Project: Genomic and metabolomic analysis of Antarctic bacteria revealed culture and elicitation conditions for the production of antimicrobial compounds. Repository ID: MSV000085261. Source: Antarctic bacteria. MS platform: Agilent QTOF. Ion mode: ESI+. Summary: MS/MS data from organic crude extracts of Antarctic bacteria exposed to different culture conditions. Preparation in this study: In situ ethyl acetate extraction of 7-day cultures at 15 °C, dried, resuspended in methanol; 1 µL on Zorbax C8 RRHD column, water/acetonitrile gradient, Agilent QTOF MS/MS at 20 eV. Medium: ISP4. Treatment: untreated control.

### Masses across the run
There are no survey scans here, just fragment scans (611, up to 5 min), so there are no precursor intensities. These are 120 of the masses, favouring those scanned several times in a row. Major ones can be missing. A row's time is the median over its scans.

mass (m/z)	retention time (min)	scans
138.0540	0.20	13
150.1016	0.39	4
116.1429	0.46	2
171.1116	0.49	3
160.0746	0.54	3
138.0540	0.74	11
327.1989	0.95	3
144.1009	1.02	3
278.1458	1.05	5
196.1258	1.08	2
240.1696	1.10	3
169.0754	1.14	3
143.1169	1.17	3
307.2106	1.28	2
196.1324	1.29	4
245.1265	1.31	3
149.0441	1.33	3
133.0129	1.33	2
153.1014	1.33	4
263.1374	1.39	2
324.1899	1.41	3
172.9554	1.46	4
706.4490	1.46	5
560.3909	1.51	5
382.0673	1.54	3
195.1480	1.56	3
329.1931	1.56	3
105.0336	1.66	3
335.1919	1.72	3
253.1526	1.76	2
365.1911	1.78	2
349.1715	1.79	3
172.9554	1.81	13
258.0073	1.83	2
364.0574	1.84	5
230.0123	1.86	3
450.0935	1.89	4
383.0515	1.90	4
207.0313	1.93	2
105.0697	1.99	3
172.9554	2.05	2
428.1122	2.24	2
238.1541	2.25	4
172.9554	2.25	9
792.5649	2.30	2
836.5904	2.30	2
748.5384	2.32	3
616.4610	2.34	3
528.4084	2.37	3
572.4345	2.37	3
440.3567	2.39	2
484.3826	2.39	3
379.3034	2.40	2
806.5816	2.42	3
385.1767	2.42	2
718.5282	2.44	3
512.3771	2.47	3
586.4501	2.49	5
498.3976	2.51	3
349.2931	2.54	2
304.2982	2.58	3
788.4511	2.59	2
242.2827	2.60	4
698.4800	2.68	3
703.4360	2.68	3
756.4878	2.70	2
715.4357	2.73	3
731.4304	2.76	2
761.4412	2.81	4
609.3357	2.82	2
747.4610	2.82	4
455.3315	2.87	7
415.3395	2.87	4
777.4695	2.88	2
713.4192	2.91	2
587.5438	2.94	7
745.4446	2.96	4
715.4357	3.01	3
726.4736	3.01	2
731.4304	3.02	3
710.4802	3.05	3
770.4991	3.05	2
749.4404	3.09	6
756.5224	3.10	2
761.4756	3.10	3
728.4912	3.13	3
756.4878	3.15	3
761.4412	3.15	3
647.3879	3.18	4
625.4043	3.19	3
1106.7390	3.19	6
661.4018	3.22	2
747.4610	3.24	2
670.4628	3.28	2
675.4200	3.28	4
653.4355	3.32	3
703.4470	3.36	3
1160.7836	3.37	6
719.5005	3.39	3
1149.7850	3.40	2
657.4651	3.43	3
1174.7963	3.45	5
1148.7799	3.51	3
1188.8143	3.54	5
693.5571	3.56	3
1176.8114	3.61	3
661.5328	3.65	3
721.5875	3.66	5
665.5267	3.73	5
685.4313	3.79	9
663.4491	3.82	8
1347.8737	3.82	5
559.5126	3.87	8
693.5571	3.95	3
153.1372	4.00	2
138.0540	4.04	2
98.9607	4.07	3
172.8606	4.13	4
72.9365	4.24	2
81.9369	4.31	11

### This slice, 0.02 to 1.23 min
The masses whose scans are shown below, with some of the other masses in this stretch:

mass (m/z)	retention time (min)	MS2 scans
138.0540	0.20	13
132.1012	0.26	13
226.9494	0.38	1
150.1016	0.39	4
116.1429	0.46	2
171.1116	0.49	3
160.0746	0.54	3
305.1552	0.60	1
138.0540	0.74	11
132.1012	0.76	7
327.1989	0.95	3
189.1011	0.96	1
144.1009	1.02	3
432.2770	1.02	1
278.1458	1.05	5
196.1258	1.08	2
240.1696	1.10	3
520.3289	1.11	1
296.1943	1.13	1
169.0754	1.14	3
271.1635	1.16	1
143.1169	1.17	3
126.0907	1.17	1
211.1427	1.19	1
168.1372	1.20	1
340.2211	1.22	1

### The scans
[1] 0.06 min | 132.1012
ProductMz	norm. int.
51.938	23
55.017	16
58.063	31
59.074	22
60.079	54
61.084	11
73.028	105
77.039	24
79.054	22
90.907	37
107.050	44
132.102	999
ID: Fragment formulas: 73.028 C3H5O2+, 60.079 C3H10N+. The ion is C6H14NO2+. (p = 1.00)

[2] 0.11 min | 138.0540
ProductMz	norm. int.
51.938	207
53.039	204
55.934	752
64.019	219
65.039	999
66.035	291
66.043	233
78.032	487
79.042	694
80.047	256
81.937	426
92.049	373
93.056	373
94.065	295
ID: Peaks explained: 92.049 C6H6N+, 78.032 C5H4N+, 65.039 C5H5+. The ion is C7H8NO2+. (p = 1.00) Likely class: Pyridines and derivatives.

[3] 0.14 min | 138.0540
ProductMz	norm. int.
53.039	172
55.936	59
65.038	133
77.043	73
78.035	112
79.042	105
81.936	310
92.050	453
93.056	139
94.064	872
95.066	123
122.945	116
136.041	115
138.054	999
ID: Assigned product ions: 94.064 C6H8N+, 92.050 C6H6N+, 53.039 C4H5+. The ion is C7H8NO2+. (p = 1.00) Likely class: Pyridines and derivatives.

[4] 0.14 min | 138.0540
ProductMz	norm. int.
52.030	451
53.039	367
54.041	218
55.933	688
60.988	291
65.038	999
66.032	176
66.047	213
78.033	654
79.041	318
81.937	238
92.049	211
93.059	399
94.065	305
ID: Assigned product ions: 78.033 C5H4N+, 65.038 C5H5+. The ion is C7H8NO2+. (p = 1.00) Likely class: Pyridines and derivatives.

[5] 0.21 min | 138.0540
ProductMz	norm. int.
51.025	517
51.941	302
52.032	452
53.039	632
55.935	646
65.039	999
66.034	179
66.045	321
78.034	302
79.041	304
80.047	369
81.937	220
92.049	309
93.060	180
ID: Assigned ions: 92.049 C6H6N+, 65.039 C5H5+, 53.039 C4H5+. The ion is C7H8NO2+. (p = 1.00) Likely class: Pyridines and derivatives.

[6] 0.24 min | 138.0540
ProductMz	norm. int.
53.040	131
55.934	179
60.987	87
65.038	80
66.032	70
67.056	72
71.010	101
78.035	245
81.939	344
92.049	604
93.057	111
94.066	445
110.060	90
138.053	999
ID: Assigned ions: 94.066 C6H8N+, 92.049 C6H6N+, 78.035 C5H4N+. The ion is C7H8NO2+. (p = 1.00) Likely class: Pyridines and derivatives.

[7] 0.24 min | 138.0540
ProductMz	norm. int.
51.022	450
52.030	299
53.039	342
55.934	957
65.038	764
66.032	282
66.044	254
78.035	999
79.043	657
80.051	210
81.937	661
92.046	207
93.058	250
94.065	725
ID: Assigned product ions: 94.065 C6H8N+, 78.035 C5H4N+, 65.038 C5H5+, 51.022 C4H3+. The ion is C7H8NO2+. (p = 1.00) Likely class: Pyridines and derivatives.

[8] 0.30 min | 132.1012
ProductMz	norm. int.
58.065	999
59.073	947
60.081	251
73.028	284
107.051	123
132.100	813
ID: Assigned ions: 73.028 C3H5O2+, 60.081 C3H10N+, 58.065 C3H8N+. The ion is C6H14NO2+. (p = 1.00). Likely class: Organonitrogen compounds.
Ranked candidates for C6H13NO2 [M+H]+:
  Beta-alanine betaine, C[N+](C)(C)CCC(=O)[O-]: 0.44
  something else: 0.56

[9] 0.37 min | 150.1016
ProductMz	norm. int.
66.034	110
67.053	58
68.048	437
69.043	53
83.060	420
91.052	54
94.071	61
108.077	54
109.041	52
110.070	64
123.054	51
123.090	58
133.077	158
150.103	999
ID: Assigned product ions: 83.060 C4H7N2+, 68.048 C4H6N+. Likely formula C8H11N3 ([M+H]+, ion C8H12N3+). (p = 0.95)

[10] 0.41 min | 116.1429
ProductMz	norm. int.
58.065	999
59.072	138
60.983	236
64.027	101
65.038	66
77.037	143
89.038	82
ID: The ion is C7H18N+. (p = 0.99). Likely class: Organonitrogen compounds.
Ranked candidates for C7H18N [M]+:
  butyl(trimethyl)azanium, CCCC[N+](C)(C)C: 0.23
  something else: 0.77

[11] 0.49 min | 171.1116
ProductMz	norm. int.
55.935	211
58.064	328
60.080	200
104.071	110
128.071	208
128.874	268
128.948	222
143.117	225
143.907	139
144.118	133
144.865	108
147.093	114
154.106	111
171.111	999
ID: Neutral losses: CO to 143.117. Best ion formula, uncertain: C8H15N2O2+. This ion alone may not settle the call.

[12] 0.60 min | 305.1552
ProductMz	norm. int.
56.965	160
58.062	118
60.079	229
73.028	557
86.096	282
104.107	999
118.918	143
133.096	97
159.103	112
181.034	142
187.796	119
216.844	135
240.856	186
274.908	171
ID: Low-mass fragments fit 133.096 C5H13N2O2+, 104.107 C5H14NO+, 86.096 C5H12N+, 73.028 C3H5O2+, 60.079 C3H10N+. Often a marker: 104.107 (choline), 86.096 (leucine or isoleucine immonium); isomers are possible.

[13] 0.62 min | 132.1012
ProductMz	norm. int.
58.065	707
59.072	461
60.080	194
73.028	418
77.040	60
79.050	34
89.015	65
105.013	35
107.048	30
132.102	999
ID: Assigned ions: 73.028 C3H5O2+, 60.080 C3H10N+, 58.065 C3H8N+. The ion is C6H14NO2+. (p = 1.00). Likely class: Organonitrogen compounds.
Ranked candidates for C6H13NO2 [M+H]+:
  Beta-alanine betaine, C[N+](C)(C)CCC(=O)[O-]: 0.44
  something else: 0.56

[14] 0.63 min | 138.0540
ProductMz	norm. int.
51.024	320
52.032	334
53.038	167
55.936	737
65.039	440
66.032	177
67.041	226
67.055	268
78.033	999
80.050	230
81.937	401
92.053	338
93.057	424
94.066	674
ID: Assigned ions: 94.066 C6H8N+, 80.050 C5H6N+, 78.033 C5H4N+, 67.055 C5H7+, 65.039 C5H5+, 51.024 C4H3+. The ion is C7H8NO2+. (p = 1.00) Likely class: Pyridines and derivatives.

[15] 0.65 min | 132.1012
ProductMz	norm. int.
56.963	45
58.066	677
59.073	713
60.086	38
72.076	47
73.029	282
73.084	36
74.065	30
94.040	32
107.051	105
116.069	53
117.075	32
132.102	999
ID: The ion is C6H14NO2+. (p = 1.00). Likely class: Organonitrogen compounds.
Ranked candidates for C6H13NO2 [M+H]+:
  Beta-alanine betaine, C[N+](C)(C)CCC(=O)[O-]: 0.42
  something else: 0.58

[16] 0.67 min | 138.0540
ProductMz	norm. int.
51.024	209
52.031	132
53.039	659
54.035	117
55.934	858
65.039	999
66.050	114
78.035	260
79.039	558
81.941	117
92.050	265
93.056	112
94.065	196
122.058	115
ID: Fragments: 65.039 C5H5+, 53.039 C4H5+. The ion is C7H8NO2+. (p = 1.00) Likely class: Pyridines and derivatives.

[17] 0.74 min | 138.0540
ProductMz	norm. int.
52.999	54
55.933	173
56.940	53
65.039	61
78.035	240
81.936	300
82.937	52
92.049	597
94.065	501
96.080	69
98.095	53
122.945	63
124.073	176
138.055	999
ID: The ion is C7H8NO2+. (p = 1.00) Likely class: Pyridines and derivatives.

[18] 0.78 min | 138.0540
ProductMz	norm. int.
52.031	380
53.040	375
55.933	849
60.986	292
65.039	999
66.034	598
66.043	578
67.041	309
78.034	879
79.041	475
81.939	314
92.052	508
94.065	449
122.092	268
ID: Assigned ions: 94.065 C6H8N+, 78.034 C5H4N+, 66.034 C4H4N+, 65.039 C5H5+, 53.040 C4H5+. The ion is C7H8NO2+. (p = 1.00) Likely class: Pyridines and derivatives.

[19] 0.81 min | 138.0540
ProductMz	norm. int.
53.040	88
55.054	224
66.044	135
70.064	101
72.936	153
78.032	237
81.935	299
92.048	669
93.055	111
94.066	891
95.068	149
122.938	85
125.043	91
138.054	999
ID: Fragment formulas: 94.066 C6H8N+, 92.048 C6H6N+, 78.032 C5H4N+, 55.054 C4H7+, 53.040 C4H5+. The ion is C7H8NO2+. (p = 1.00)

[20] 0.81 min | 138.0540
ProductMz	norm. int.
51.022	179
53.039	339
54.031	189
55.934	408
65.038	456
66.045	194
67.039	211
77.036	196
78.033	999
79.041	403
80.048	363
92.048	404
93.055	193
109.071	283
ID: Fragment formulas: 92.048 C6H6N+, 80.048 C5H6N+, 78.033 C5H4N+, 65.038 C5H5+, 53.039 C4H5+, 51.022 C4H3+. The ion is C7H8NO2+. (p = 1.00) Likely class: Pyridines and derivatives.

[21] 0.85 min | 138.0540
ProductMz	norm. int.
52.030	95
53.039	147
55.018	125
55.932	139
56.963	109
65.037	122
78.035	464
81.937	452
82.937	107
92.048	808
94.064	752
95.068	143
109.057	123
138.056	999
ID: Fragments: 94.064 C6H8N+, 92.048 C6H6N+. The ion is C7H8NO2+. (p = 1.00) Likely class: Pyridines and derivatives.

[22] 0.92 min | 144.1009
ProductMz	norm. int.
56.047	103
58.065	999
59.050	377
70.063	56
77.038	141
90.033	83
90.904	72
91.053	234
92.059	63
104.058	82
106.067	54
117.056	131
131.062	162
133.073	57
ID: Peaks explained: 91.053 C7H7+, 77.038 C6H5+, 59.050 C3H7O+, 58.065 C3H8N+. Best ion formula, uncertain: C7H14NO2+. (p = 0.90)

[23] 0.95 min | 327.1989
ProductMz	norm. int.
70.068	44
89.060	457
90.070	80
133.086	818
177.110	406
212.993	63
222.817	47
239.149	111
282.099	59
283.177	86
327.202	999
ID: Assigned product ions: 177.110 C8H17O4+, 133.086 C6H13O3+, 89.060 C4H9O2+. C14H30O8, seen as [M+H]+; assigned to heptaethylene glycol, OCCOCCOCCOCCOCCOCCOCCO. (p = 0.93). Likely class: Organooxygen compounds.
Ranked candidates for C14H30O8 [M+H]+:
  heptaethylene glycol, OCCOCCOCCOCCOCCOCCOCCO: 0.93
  something else: 0.07

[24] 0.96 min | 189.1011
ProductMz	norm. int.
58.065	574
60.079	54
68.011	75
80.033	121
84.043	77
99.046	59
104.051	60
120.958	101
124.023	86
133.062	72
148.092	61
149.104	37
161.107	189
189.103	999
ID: Neutral losses: CO to 161.107. Assigned ions: 161.107 C10H13N2+, 84.043 C4H6NO+, 58.065 C3H8N+. Best ion formula, uncertain: C11H13N2O+. (p = 0.53).
Ranked candidates for C11H12N2O [M+H]+:
  Antipyrine, Cc1cc(=O)n(-c2ccccc2)n1C: 0.28
  something else: 0.72

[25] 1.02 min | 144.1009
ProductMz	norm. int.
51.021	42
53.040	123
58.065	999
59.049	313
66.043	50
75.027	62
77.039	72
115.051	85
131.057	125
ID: The ion is C7H14NO2+. (p = 0.99)

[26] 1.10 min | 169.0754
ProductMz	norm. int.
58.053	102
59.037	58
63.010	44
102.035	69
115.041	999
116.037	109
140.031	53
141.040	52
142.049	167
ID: Likely formula C11H8N2 ([M+H]+, ion C11H9N2+). (p = 0.93).
Ranked candidates for C11H8N2 [M+H]+:
  Norharman, c1ccc2c(c1)[nH]c1cnccc12: 0.36
  5-Carboline, c1ccc2c(c1)[nH]c1ccncc12: 0.05
  Carboline, c1ccc2c(c1)[nH]c1ncccc12: 0.04
  N#CC1C2=CC=NC2=CC2=CCC21: 0.03
  something else: 0.52

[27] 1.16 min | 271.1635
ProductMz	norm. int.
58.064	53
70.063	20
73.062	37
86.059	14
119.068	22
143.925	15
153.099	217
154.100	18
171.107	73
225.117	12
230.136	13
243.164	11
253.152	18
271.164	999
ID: Low-mass fragments fit 86.059 C4H8NO+, 58.064 C3H8N+.

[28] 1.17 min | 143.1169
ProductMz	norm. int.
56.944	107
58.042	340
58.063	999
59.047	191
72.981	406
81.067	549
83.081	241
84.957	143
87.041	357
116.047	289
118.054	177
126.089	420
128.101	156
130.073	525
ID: Best ion formula, uncertain: C7H15N2O+. This ion alone may not settle the call. Much of the strong signal is not assigned to this ion.

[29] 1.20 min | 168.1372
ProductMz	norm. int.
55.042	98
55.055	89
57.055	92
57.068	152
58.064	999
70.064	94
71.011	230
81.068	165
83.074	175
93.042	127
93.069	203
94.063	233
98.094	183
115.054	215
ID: Assigned ions: 94.063 C6H8N+, 58.064 C3H8N+. Likely formula C10H17NO ([M+H]+, ion C10H18NO+). (p = 0.73)

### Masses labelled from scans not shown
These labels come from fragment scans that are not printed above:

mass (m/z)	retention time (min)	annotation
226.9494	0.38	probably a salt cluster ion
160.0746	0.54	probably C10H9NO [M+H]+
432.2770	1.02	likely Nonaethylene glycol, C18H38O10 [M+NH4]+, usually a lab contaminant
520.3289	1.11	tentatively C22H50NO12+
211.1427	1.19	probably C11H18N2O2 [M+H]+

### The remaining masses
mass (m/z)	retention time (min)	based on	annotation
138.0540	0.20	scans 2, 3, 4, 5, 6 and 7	C7H8NO2+
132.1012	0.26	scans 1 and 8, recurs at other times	C6H14NO2+ (perhaps background, or a peak's tail)
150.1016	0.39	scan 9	probably C8H11N3 [M+H]+
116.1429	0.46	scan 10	C7H18N+
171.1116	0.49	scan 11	tentatively C8H15N2O2+
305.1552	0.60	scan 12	unlabelled
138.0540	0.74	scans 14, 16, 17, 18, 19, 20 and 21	C7H8NO2+
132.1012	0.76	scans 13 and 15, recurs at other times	C6H14NO2+ (perhaps background, or a peak's tail)
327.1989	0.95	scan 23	heptaethylene glycol, C14H30O8 [M+H]+, usually a lab contaminant
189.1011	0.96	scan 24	tentatively C11H13N2O+
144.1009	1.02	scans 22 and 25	tentatively C7H14NO2+
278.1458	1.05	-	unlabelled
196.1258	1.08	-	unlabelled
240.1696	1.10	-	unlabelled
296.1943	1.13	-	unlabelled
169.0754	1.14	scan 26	probably C11H8N2 [M+H]+
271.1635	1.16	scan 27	unlabelled
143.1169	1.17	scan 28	tentatively C7H15N2O+ (the spectrum may be mixed)
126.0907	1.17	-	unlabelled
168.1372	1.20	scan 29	probably C10H17NO [M+H]+
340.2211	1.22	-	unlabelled